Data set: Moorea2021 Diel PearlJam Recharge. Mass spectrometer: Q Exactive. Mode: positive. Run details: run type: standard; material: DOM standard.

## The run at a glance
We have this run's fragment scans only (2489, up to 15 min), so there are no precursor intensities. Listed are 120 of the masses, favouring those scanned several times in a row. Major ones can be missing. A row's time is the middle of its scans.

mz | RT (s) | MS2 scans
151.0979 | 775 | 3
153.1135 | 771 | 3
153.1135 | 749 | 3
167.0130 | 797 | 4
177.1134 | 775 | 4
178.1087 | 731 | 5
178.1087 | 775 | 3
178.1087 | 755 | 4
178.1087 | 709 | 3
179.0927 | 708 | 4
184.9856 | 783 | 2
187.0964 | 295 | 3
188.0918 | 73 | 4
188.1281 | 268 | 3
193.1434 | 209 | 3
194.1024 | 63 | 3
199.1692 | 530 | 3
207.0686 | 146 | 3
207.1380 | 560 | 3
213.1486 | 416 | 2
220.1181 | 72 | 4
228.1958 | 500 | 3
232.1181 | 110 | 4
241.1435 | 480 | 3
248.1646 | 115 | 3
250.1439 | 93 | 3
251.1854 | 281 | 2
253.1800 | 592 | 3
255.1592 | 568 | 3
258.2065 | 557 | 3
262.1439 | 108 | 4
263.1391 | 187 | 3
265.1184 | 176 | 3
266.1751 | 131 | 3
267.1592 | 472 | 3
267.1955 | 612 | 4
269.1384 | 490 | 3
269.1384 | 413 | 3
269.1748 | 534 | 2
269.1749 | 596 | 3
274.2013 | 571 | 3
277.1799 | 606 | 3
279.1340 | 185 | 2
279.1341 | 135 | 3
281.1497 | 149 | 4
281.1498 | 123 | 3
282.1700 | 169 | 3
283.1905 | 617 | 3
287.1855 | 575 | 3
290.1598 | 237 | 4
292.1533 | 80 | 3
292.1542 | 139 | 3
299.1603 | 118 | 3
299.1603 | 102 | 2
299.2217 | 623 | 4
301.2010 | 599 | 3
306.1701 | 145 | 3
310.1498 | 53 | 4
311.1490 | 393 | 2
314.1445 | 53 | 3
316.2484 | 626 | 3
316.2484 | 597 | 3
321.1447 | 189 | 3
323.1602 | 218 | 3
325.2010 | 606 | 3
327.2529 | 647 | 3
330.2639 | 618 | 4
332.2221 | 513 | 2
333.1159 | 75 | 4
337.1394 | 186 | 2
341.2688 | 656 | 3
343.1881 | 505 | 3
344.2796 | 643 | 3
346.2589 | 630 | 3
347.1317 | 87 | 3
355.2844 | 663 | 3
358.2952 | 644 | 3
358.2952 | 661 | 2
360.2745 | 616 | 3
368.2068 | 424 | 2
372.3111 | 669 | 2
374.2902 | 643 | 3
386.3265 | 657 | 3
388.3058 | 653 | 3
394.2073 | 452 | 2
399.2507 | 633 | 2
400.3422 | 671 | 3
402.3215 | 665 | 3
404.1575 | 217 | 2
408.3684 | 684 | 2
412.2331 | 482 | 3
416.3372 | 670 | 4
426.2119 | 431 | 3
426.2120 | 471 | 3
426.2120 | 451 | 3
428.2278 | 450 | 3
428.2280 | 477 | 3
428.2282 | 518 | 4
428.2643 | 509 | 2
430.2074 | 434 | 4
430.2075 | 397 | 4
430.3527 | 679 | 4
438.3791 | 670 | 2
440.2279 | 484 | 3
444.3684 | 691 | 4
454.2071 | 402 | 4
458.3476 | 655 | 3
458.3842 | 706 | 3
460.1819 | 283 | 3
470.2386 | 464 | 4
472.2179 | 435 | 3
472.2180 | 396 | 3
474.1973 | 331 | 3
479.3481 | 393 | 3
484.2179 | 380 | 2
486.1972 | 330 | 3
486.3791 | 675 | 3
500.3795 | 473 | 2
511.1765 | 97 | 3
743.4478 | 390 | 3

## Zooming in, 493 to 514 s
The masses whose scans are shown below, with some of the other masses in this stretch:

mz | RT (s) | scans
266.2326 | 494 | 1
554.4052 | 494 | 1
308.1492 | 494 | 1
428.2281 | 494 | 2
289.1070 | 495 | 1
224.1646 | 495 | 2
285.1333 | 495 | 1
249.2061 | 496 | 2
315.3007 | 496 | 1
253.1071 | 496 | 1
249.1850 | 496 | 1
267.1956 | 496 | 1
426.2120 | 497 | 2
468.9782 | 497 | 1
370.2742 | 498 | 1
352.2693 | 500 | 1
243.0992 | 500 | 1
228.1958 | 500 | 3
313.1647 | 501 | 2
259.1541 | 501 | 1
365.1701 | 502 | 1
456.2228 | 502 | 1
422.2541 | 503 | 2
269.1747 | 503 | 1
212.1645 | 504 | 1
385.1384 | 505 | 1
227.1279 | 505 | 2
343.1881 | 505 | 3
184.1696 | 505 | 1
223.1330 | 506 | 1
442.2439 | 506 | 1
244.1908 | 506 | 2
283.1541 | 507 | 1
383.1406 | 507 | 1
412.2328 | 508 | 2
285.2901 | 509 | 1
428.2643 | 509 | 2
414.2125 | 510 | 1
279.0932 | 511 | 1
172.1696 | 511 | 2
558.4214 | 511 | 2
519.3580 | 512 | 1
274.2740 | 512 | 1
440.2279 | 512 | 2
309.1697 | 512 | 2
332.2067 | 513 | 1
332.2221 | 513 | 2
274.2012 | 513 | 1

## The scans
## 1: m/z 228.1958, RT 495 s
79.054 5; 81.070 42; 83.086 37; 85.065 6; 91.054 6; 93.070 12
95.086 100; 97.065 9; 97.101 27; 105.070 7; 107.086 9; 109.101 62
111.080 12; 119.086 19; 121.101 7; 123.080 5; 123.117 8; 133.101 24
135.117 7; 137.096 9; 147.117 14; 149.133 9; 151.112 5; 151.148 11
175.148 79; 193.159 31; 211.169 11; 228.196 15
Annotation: Composition C13H26NO2+; not identified further. Likely class: Fatty Acyls.
Peaks: 79.054 C6H7+ | 81.070 C6H9+ (C7H17NO2 lost) | 83.086 C6H11+ (C7H15NO2 lost) | 85.065 C5H9O+ (C8H17NO lost) | 91.054 C7H7+ | 93.070 C7H9+ | 95.086 C7H11+ (C6H15NO2 lost) | 97.065 C6H9O+ (C7H17NO lost) | 97.101 C7H13+ (C6H13NO2 lost) | 105.070 C8H9+ | 107.086 C8H11+ | 109.101 C8H13+ (C5H13NO2 lost) | 111.080 C7H11O+ (C6H15NO lost) | 119.086 C9H11+ | 121.101 C9H13+ | 123.080 C8H11O+ | 123.117 C9H15+ (C4H11NO2 lost) | 133.101 C10H13+ | 135.117 C10H15+ | 147.117 C11H15+ | 149.133 C11H17+ | 151.112 C10H15O+ | 151.148 C11H19+ (C2H7NO2 lost) | 175.148 C13H19+ (2 H2O + NH3 lost) | 193.159 C13H21O+ (H2O + NH3 lost) | 211.169 C13H23O2+ (NH3 lost) | 228.196 precursor

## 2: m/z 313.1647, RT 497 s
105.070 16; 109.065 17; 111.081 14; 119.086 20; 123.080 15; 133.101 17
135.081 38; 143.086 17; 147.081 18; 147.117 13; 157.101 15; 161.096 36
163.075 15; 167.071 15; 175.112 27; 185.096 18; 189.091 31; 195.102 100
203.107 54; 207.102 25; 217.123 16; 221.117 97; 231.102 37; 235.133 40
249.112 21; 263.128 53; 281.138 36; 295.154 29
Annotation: Ion C16H25O6+, likely [M+H]+ of C16H24O6; structure open.
Peaks: 105.070 C8H9+ | 109.065 C7H9O+ | 111.081 C7H11O+ | 119.086 C9H11+ (C7H14O6 lost) | 123.080 C8H11O+ (C8H14O5 lost) | 133.101 C10H13+ (C6H12O6 lost) | 135.081 C9H11O+ (C7H14O5 lost) | 143.086 C11H11+ | 147.081 C10H11O+ (C6H14O5 lost) | 147.117 C11H15+ (C5H10O6 lost) | 157.101 C12H13+ | 161.096 C11H13O+ (C5H12O5 lost) | 163.075 C10H11O2+ (C6H14O4 lost) | 167.071 C9H11O3+ (C7H14O3 lost) | 175.112 C12H15O+ (C4H10O5 lost) | 185.096 C13H13O+ | 195.102 C11H15O3+ (C5H10O3 lost) | 203.107 C13H15O2+ | 207.102 C12H15O3+ (C4H10O3 lost) | 217.123 C14H17O2+ | 221.117 C13H17O3+ (C3H8O3 lost) | 231.102 C14H15O3+ | 235.133 C14H19O3+ (C2H6O3 lost) | 249.112 C14H17O4+ | 263.128 C15H19O4+ | 281.138 C15H21O5+ (CH4O lost) | 295.154 C16H23O5+ (H2O lost)

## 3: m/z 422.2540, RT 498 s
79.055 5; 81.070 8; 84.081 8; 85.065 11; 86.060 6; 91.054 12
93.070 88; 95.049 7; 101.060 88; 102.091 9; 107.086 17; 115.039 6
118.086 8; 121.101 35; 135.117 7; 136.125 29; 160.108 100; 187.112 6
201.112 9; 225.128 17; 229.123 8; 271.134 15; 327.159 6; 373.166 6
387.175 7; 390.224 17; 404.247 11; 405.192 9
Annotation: Tentative composition C23H36NO6+. This scan alone may not settle the call.
Peaks: 79.055 C6H7+ | 81.070 C6H9+ | 84.081 C5H10N+ | 85.065 C5H9O+ | 86.060 C4H8NO+ | 91.054 C7H7+ | 93.070 C7H9+ | 95.049 C6H7O+ | 101.060 C5H9O2+ | 102.091 C5H12NO+ | 107.086 C8H11+ | 115.039 C5H7O3+ | 118.086 C5H12NO2+ | 121.101 C9H13+ | 135.117 C10H15+ | 187.112 C13H15O+ | 201.112 C10H17O4+ | 225.128 C16H17O+ | 229.123 C15H17O2+ (C8H19NO4 lost) | 327.159 C20H23O4+

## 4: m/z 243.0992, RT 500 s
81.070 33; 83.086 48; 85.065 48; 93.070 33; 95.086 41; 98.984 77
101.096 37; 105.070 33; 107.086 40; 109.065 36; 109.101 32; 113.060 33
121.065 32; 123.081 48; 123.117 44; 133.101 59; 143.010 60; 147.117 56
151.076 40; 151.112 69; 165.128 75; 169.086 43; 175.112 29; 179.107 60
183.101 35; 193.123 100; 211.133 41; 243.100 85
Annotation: Small ions: 151.112 C10H15O+, 151.076 C9H11O2+, 147.117 C11H15+, 133.101 C10H13+, 123.117 C9H15+, 123.081 C8H11O+, 121.065 C8H9O+, 113.060 C6H9O2+, 109.101 C8H13+, 109.065 C7H9O+, 107.086 C8H11+, 105.070 C8H9+, 101.096 C6H13O+, 95.086 C7H11+, 93.070 C7H9+, 85.065 C5H9O+, 83.086 C6H11+, 81.070 C6H9+.

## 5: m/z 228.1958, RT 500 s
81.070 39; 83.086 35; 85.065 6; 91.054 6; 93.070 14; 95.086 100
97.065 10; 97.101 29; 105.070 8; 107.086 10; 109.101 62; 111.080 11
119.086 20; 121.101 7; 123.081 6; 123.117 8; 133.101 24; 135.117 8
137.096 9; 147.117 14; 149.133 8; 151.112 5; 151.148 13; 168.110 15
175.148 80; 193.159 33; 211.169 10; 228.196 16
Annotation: Composition C13H26NO2+; not identified further. Likely class: Fatty Acyls.
Peaks: 81.070 C6H9+ (C7H17NO2 lost) | 83.086 C6H11+ (C7H15NO2 lost) | 85.065 C5H9O+ (C8H17NO lost) | 91.054 C7H7+ | 93.070 C7H9+ | 95.086 C7H11+ (C6H15NO2 lost) | 97.065 C6H9O+ (C7H17NO lost) | 97.101 C7H13+ (C6H13NO2 lost) | 105.070 C8H9+ | 107.086 C8H11+ | 109.101 C8H13+ (C5H13NO2 lost) | 111.080 C7H11O+ (C6H15NO lost) | 119.086 C9H11+ | 121.101 C9H13+ | 123.081 C8H11O+ | 123.117 C9H15+ (C4H11NO2 lost) | 133.101 C10H13+ | 135.117 C10H15+ | 147.117 C11H15+ | 149.133 C11H17+ | 151.112 C10H15O+ | 151.148 C11H19+ (C2H7NO2 lost) | 175.148 C13H19+ (2 H2O + NH3 lost) | 193.159 C13H21O+ (H2O + NH3 lost) | 211.169 C13H23O2+ (NH3 lost) | 228.196 precursor

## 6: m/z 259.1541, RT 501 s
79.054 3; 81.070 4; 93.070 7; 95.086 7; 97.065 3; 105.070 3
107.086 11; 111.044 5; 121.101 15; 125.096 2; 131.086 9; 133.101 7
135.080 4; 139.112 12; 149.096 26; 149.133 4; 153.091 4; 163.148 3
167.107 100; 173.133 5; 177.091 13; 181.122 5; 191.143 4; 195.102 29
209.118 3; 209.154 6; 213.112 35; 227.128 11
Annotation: Tentatively dimethyl 4-oxoundecanedioate, COC(=O)CCCCCCC(=O)CCC(=O)OC or a related isomer (C13H22O5, [M+H]+).
Peaks: 81.070 C6H9+ (C7H14O5 lost) | 93.070 C7H9+ (C6H14O5 lost) | 95.086 C7H11+ (C6H12O5 lost) | 107.086 C8H11+ (C5H12O5 lost) | 111.044 C6H7O2+ (C7H16O3 lost) | 121.101 C9H13+ (C4H10O5 lost) | 131.086 C10H11+ | 133.101 C10H13+ | 139.112 C9H15O+ (C4H8O4 lost) | 149.096 C10H13O+ | 167.107 C10H15O2+ (C3H8O3 lost) | 177.091 C11H13O2+ | 181.122 C11H17O2+ (C2H6O3 lost) | 195.102 C11H15O3+ | 213.112 C11H17O4+ (C2H6O lost) | 227.128 C12H19O4+ (CH4O lost)
Possible structures for C13H22O5 [M+H]+ (probability): dimethyl 4-oxoundecanedioate, COC(=O)CCCCCCC(=O)CCC(=O)OC, p=0.14 | something else, p=0.86

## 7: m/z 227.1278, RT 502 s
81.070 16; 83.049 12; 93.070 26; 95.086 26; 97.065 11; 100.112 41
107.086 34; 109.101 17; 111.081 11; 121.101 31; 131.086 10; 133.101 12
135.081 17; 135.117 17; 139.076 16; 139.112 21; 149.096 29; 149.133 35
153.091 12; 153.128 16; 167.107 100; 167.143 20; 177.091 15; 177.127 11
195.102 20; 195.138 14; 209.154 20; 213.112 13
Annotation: Composition C12H19O4+; not identified further.
Peaks: 81.070 C6H9+ (C6H10O4 lost) | 83.049 C5H7O+ (C7H12O3 lost) | 93.070 C7H9+ (C5H10O4 lost) | 95.086 C7H11+ (C5H8O4 lost) | 97.065 C6H9O+ (C6H10O3 lost) | 107.086 C8H11+ (C4H8O4 lost) | 109.101 C8H13+ (C4H6O4 lost) | 111.081 C7H11O+ (C5H8O3 lost) | 121.101 C9H13+ (C3H6O4 lost) | 131.086 C10H11+ | 133.101 C10H13+ (C2H6O4 lost) | 135.081 C9H11O+ (C3H8O3 lost) | 135.117 C10H15+ (C2H4O4 lost) | 139.076 C8H11O2+ (C4H8O2 lost) | 139.112 C9H15O+ (C3H4O3 lost) | 149.096 C10H13O+ (C2H6O3 lost) | 149.133 C11H17+ (CH2O4 lost) | 153.091 C9H13O2+ (C3H6O2 lost) | 153.128 C10H17O+ (C2H2O3 lost) | 167.107 C10H15O2+ (C2H4O2 lost) | 177.091 C11H13O2+ | 195.102 C11H15O3+ (CH4O lost) | 213.112 C11H17O4+ (CH2 lost)

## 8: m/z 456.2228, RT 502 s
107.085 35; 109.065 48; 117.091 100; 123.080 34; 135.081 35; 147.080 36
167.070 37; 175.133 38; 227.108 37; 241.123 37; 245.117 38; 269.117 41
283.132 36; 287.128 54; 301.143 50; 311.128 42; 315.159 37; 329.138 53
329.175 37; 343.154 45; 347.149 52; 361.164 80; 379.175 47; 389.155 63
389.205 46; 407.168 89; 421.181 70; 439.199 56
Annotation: Composition C22H34NO9+; not identified further.
Peaks: 107.085 C8H11+ | 109.065 C7H9O+ | 117.091 C6H13O2+ | 123.080 C8H11O+ | 135.081 C9H11O+ | 147.080 C10H11O+ | 167.070 C9H11O3+ | 175.133 C9H19O3+ | 227.108 C15H15O2+ | 241.123 C16H17O2+ | 245.117 C15H17O3+ | 311.128 C19H19O4+ | 315.159 C19H23O4+ | 329.138 C19H21O5+ | 329.175 C20H25O4+ | 343.154 C20H23O5+ | 347.149 C19H23O6+ | 361.164 C20H25O6+ | 379.175 C20H27O7+ (C2H7NO2 lost) | 389.205 C18H31NO8+•

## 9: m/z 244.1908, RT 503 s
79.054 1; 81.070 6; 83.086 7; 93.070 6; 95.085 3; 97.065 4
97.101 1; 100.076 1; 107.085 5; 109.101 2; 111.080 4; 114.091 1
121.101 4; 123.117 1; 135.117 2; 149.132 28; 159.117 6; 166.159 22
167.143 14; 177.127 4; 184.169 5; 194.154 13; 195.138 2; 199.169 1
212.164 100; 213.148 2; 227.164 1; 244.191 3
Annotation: Ion C13H26NO3+, likely [M+H]+ of C13H25NO3; structure open.
Peaks: 81.070 C6H9+ (C7H17NO3 lost) | 83.086 C6H11+ (C7H15NO3 lost) | 93.070 C7H9+ | 107.085 C8H11+ | 121.101 C9H13+ | 149.132 C11H17+ | 159.117 C12H15+ | 166.159 C11H20N+ (C2H6O3 lost) | 167.143 C11H19O+ (C2H7NO2 lost) | 177.127 C12H17O+ | 184.169 C11H22NO+ (C2H4O2 lost) | 194.154 C12H20NO+ | 212.164 C12H22NO2+ (CH4O lost) | 244.191 precursor

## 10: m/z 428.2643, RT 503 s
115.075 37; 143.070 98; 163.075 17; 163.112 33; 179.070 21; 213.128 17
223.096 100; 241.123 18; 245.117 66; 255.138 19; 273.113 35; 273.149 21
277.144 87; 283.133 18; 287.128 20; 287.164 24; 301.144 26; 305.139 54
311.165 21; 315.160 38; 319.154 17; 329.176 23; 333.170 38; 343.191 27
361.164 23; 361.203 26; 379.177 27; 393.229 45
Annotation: Ion C22H38NO7+, likely [M+NH4]+ of C22H34O7; structure open.
Peaks: 115.075 C6H11O2+ | 143.070 C7H11O3+ | 163.075 C10H11O2+ | 163.112 C11H15O+ | 179.070 C10H11O3+ | 213.128 C15H17O+ | 223.096 C12H15O4+ | 311.165 C20H23O3+ | 315.160 C19H23O4+ | 329.176 C20H25O4+ | 333.170 C19H25O5+ | 343.191 C21H27O4+ | 393.229 C22H33O6+ (H2O + NH3 lost)

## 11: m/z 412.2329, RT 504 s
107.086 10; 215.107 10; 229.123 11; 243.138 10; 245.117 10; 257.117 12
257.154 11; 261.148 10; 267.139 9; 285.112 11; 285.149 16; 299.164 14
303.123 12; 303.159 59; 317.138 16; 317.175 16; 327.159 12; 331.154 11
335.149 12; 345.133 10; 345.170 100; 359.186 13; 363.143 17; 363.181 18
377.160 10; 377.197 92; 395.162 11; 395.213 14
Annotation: Ion C21H34NO7+, likely [M+NH4]+ of C21H30O7; structure open.
Peaks: 107.086 C8H11+ | 215.107 C14H15O2+ | 261.148 C16H21O3+ (C5H13NO4 lost) | 267.139 C18H19O2+ | 285.149 C18H21O3+ | 299.164 C19H23O3+ | 303.159 C18H23O4+ | 317.138 C18H21O5+ | 317.175 C19H25O4+ | 327.159 C20H23O4+ | 331.154 C19H23O5+ | 335.149 C18H23O6+ | 345.170 C20H25O5+ | 359.186 C21H27O5+ (2 H2O + NH3 lost) | 363.181 C20H27O6+

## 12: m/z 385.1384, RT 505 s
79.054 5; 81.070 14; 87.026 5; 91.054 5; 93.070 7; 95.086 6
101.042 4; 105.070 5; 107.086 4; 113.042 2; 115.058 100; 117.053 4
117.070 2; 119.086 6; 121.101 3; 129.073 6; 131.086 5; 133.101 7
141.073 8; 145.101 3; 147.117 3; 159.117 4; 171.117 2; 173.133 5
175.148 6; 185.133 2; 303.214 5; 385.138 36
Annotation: Small ions: 133.101 C10H13+, 131.086 C10H11+, 119.086 C9H11+, 95.086 C7H11+, 93.070 C7H9+, 81.070 C6H9+, 79.054 C6H7+. Ranked ion formulas (unconfirmed): C22H26O2PS+ 0.08.

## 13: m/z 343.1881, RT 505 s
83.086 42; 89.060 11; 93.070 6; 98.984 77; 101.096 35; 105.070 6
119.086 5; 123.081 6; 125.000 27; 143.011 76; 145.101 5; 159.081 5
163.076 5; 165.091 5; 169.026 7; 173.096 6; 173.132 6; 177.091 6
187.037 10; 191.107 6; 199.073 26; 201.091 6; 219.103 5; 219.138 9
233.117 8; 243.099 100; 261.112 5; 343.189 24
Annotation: [M+H]+ of C14H31O7P; best candidate, uncertain: bis(2-butoxyethyl) 2-hydroxyethyl phosphate, CCCCOCCOP(=O)(OCCO)OCCOCCCC. Likely class: Organic phosphoric acids and derivatives.
Peaks: 83.086 C6H11+ | 89.060 C4H9O2+ | 93.070 C7H9+ | 98.984 H4O4P+ | 101.096 C6H13O+ | 105.070 C8H9+ | 119.086 C9H11+ | 123.081 C8H11O+ | 125.000 C2H6O4P+ | 143.011 C2H8O5P+ | 145.101 C11H13+ | 159.081 C11H11O+ | 163.076 C10H11O2+ | 165.091 C10H13O2+ | 169.026 C4H10O5P+ (C10H22O2 lost) | 173.096 C12H13O+ | 173.132 C13H17+ | 177.091 C11H13O2+ | 187.037 C4H12O6P+ (C10H20O lost) | 191.107 C12H15O2+ | 199.073 C6H16O5P+ (C8H16O2 lost) | 243.099 C8H20O6P+ (C6H12O lost) | 343.189 precursor
Possible structures for C14H31O7P [M+H]+ (probability): bis(2-butoxyethyl) 2-hydroxyethyl phosphate, CCCCOCCOP(=O)(OCCO)OCCOCCCC, p=0.61 | CCCCOCCOCCOP(=O)(O)OCCOCCCC (in silico), p=0.05 | something else, p=0.34

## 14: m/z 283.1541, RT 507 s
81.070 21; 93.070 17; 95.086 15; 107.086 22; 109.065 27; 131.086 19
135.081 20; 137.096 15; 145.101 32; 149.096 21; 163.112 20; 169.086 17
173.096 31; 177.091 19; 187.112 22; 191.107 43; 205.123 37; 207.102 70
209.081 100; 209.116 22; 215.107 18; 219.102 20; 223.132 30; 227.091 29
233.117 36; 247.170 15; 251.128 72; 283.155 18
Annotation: Composition C15H23O5+; not identified further.
Peaks: 81.070 C6H9+ | 93.070 C7H9+ (C8H14O5 lost) | 95.086 C7H11+ (C8H12O5 lost) | 107.086 C8H11+ (C7H12O5 lost) | 109.065 C7H9O+ (C8H14O4 lost) | 131.086 C10H11+ (C5H12O5 lost) | 135.081 C9H11O+ (C6H12O4 lost) | 137.096 C9H13O+ (C6H10O4 lost) | 145.101 C11H13+ (C4H10O5 lost) | 149.096 C10H13O+ (C5H10O4 lost) | 163.112 C11H15O+ (C4H8O4 lost) | 169.086 C9H13O3+ (C6H10O2 lost) | 173.096 C12H13O+ | 177.091 C11H13O2+ (C4H10O3 lost) | 187.112 C13H15O+ | 191.107 C12H15O2+ (C3H8O3 lost) | 205.123 C13H17O2+ (C2H6O3 lost) | 207.102 C12H15O3+ (C3H8O2 lost) | 209.081 C11H13O4+ (C4H10O lost) | 215.107 C14H15O2+ | 219.102 C13H15O3+ | 223.132 C13H19O3+ (C2H4O2 lost) | 227.091 C11H15O5+ (C4H8 lost) | 233.117 C14H17O3+ | 251.128 C14H19O4+ (CH4O lost) | 283.155 precursor

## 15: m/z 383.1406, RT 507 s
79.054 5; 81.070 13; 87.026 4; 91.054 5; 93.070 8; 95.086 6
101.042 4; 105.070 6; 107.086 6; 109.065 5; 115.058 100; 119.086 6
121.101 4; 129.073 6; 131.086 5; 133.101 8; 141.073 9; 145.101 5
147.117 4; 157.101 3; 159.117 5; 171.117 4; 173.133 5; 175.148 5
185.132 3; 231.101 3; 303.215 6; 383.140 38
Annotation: Small ions: 173.133 C13H17+, 133.101 C10H13+, 119.086 C9H11+, 109.065 C7H9O+, 107.086 C8H11+, 105.070 C8H9+, 95.086 C7H11+, 93.070 C7H9+, 91.054 C7H7+, 81.070 C6H9+, 79.054 C6H7+.

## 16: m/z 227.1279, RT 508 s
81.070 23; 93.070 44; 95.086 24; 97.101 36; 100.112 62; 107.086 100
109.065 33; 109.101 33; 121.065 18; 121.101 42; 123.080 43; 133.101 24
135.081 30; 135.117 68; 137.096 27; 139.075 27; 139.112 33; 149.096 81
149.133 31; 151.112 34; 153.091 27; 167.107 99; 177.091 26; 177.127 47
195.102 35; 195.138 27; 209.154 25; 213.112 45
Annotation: Ion C12H19O4+, likely [M+H]+ of C12H18O4; structure open.
Peaks: 81.070 C6H9+ (C6H10O4 lost) | 93.070 C7H9+ (C5H10O4 lost) | 95.086 C7H11+ (C5H8O4 lost) | 97.101 C7H13+ (C5H6O4 lost) | 107.086 C8H11+ (C4H8O4 lost) | 109.065 C7H9O+ (C5H10O3 lost) | 109.101 C8H13+ (C4H6O4 lost) | 121.065 C8H9O+ (C4H10O3 lost) | 121.101 C9H13+ (C3H6O4 lost) | 123.080 C8H11O+ (C4H8O3 lost) | 133.101 C10H13+ (C2H6O4 lost) | 135.081 C9H11O+ (C3H8O3 lost) | 135.117 C10H15+ (C2H4O4 lost) | 137.096 C9H13O+ (C3H6O3 lost) | 139.075 C8H11O2+ (C4H8O2 lost) | 139.112 C9H15O+ (C3H4O3 lost) | 149.096 C10H13O+ (C2H6O3 lost) | 149.133 C11H17+ (CH2O4 lost) | 151.112 C10H15O+ (C2H4O3 lost) | 153.091 C9H13O2+ (C3H6O2 lost) | 167.107 C10H15O2+ (C2H4O2 lost) | 177.091 C11H13O2+ | 195.102 C11H15O3+ (CH4O lost) | 213.112 C11H17O4+ (CH2 lost)

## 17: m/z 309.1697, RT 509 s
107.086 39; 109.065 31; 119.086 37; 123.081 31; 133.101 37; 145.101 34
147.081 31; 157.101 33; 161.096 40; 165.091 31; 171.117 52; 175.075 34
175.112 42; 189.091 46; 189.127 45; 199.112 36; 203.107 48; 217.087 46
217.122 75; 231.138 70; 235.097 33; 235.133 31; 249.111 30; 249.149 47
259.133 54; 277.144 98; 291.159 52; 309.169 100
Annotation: Composition C17H25O5+; not identified further.
Peaks: 107.086 C8H11+ | 109.065 C7H9O+ | 119.086 C9H11+ (C8H14O5 lost) | 123.081 C8H11O+ (C9H14O4 lost) | 133.101 C10H13+ (C7H12O5 lost) | 145.101 C11H13+ (C6H12O5 lost) | 147.081 C10H11O+ (C7H14O4 lost) | 157.101 C12H13+ (C5H12O5 lost) | 161.096 C11H13O+ (C6H12O4 lost) | 165.091 C10H13O2+ (C7H12O3 lost) | 171.117 C13H15+ (C4H10O5 lost) | 175.075 C11H11O2+ (C6H14O3 lost) | 175.112 C12H15O+ (C5H10O4 lost) | 189.091 C12H13O2+ (C5H12O3 lost) | 189.127 C13H17O+ (C4H8O4 lost) | 199.112 C14H15O+ | 203.107 C13H15O2+ (C4H10O3 lost) | 217.122 C14H17O2+ (C3H8O3 lost) | 231.138 C15H19O2+ (C2H6O3 lost) | 235.097 C13H15O4+ (C4H10O lost) | 235.133 C14H19O3+ (C3H6O2 lost) | 249.149 C15H21O3+ (C2H4O2 lost) | 259.133 C16H19O3+ | 277.144 C16H21O4+ (CH4O lost) | 291.159 C17H23O4+ (H2O lost) | 309.169 precursor

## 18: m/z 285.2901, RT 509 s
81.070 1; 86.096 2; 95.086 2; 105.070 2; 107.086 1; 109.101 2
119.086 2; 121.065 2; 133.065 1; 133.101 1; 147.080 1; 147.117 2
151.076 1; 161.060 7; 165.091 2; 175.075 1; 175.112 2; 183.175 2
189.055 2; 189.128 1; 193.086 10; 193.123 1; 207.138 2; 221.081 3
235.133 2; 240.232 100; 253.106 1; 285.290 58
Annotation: [M+H]+ of C17H36N2O; probably N-[3-(Dimethylamino)propyl]dodecanamide, CCCCCCCCCCCC(=O)NCCCN(C)C or a near isomer.
Peaks: 240.232 C15H30NO+ (C2H7N lost) | 285.290 precursor
Possible structures for C17H36N2O [M+H]+ (probability): N-[3-(Dimethylamino)propyl]dodecanamide, CCCCCCCCCCCC(=O)NCCCN(C)C, p=0.16 | something else, p=0.84

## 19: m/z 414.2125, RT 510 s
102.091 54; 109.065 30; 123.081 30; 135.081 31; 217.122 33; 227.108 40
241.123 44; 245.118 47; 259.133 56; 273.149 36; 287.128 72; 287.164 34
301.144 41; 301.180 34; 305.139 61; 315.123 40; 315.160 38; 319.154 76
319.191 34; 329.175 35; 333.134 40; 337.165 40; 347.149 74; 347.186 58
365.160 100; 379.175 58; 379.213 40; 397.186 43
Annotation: Composition C20H32NO8+; not identified further.
Peaks: 109.065 C7H9O+ | 123.081 C8H11O+ | 135.081 C9H11O+ | 217.122 C14H17O2+ (C6H15NO6 lost) | 227.108 C15H15O2+ | 273.149 C17H21O3+ | 287.128 C17H19O4+ | 287.164 C18H23O3+ | 301.144 C18H21O4+ | 301.180 C19H25O3+ | 305.139 C17H21O5+ | 315.123 C18H19O5+ | 315.160 C19H23O4+ | 319.154 C18H23O5+ | 319.191 C19H27O4+ (CH5NO4 lost) | 333.134 C18H21O6+ | 337.165 C18H25O6+ (C2H7NO2 lost) | 347.149 C19H23O6+ | 365.160 C19H25O7+ | 379.175 C20H27O7+ (H2O + NH3 lost) | 397.186 C20H29O8+ (NH3 lost)

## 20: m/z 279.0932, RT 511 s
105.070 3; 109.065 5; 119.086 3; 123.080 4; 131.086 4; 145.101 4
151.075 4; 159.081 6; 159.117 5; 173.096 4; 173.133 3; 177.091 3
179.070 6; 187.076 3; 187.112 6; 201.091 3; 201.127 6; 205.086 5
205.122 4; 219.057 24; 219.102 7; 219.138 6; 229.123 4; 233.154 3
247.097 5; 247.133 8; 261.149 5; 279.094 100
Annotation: Tentative composition C18H16OP+. This scan alone may not settle the call.

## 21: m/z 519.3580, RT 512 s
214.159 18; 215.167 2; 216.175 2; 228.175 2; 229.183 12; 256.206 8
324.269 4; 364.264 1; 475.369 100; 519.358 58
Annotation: Ion C33H47N2O3+, likely [M+H]+ of C33H46N2O3; structure open.
Peaks: 214.159 C15H20N+ | 229.183 C16H23N+• | 256.206 C18H26N+ | 324.269 C23H34N+ (C10H13NO3 lost) | 475.369 C32H47N2O+ (CO2 lost) | 519.358 precursor

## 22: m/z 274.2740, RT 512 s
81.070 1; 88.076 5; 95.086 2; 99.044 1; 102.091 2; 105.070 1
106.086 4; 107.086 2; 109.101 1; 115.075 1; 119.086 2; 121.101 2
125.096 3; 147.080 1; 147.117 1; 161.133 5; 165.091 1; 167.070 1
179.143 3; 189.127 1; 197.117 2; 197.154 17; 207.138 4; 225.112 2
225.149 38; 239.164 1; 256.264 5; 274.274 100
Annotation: Composition C16H36NO2+; not identified further.

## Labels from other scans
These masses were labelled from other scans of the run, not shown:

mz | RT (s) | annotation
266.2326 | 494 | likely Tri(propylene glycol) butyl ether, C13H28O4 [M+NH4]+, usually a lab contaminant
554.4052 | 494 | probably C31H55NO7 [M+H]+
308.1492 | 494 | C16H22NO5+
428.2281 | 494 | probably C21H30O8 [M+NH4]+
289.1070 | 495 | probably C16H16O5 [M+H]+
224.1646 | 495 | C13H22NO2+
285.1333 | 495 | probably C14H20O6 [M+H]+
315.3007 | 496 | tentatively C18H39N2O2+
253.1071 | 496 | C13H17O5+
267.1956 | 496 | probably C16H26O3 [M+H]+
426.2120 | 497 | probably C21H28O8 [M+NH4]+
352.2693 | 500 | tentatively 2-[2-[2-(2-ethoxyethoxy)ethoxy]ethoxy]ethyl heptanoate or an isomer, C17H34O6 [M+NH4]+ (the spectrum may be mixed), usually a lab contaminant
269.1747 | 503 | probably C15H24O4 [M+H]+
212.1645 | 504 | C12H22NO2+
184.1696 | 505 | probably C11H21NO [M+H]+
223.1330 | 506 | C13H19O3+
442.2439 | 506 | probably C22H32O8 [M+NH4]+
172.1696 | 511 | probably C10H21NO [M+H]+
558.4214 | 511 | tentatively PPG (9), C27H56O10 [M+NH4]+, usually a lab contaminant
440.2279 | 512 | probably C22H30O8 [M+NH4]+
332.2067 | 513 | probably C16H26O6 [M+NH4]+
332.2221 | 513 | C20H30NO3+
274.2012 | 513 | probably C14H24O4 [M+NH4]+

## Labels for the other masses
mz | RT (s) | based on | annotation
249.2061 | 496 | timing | probably [M+H]+ of the molecule that gives 266.2326 (likely Tri(propylene glycol) butyl ether), usually a lab contaminant
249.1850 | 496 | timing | probably [M+H-H2O]+ of the molecule that gives 267.1956 (C16H26O3)
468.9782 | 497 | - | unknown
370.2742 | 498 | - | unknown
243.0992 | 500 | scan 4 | unknown
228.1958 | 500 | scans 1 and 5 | C13H26NO2+
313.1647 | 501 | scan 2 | probably C16H24O6 [M+H]+
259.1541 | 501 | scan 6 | tentatively dimethyl 4-oxoundecanedioate or an isomer, C13H22O5 [M+H]+
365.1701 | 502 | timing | probably [M+Na]+ of the molecule that gives 343.1881 (tentatively bis(2-butoxyethyl) 2-hydroxyethyl phosphate), usually a lab contaminant
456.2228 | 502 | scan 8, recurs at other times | C22H34NO9+ (perhaps background, or a peak's tail)
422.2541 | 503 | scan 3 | tentatively C23H36NO6+
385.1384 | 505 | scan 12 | unknown
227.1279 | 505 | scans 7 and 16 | probably C12H18O4 [M+H]+
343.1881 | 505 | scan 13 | tentatively bis(2-butoxyethyl) 2-hydroxyethyl phosphate, C14H31O7P [M+H]+, usually a lab contaminant
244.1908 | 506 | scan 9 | probably C13H25NO3 [M+H]+
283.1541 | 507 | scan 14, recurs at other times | C15H23O5+ (perhaps background, or a peak's tail)
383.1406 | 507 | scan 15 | unknown
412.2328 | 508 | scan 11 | probably C21H30O7 [M+NH4]+
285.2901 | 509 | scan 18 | likely N-[3-(Dimethylamino)propyl]dodecanamide or an isomer, C17H36N2O [M+H]+, usually a lab contaminant
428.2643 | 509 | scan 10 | probably C22H34O7 [M+NH4]+
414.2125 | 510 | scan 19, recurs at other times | C20H32NO8+ (perhaps background, or a peak's tail)
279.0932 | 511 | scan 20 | tentatively C18H16OP+
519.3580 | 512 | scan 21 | probably C33H46N2O3 [M+H]+
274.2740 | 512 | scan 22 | probably C16H36NO2+
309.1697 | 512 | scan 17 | C17H25O5+

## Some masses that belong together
- At 494 s, 2 masses probably come from one molecule, likely Tri(propylene glycol) butyl ether (C13H28O4), usually a lab contaminant: 266.2326 [M+NH4]+ and 249.2061 [M+H]+.
- At 496 s, 2 masses probably come from one molecule, C16H26O3: 267.1956 [M+H]+ and 249.1850 [M+H-H2O]+.
- At 505 s, 2 masses probably come from one molecule, tentatively bis(2-butoxyethyl) 2-hydroxyethyl phosphate (C14H31O7P), usually a lab contaminant: 343.1881 [M+H]+ and 365.1701 [M+Na]+.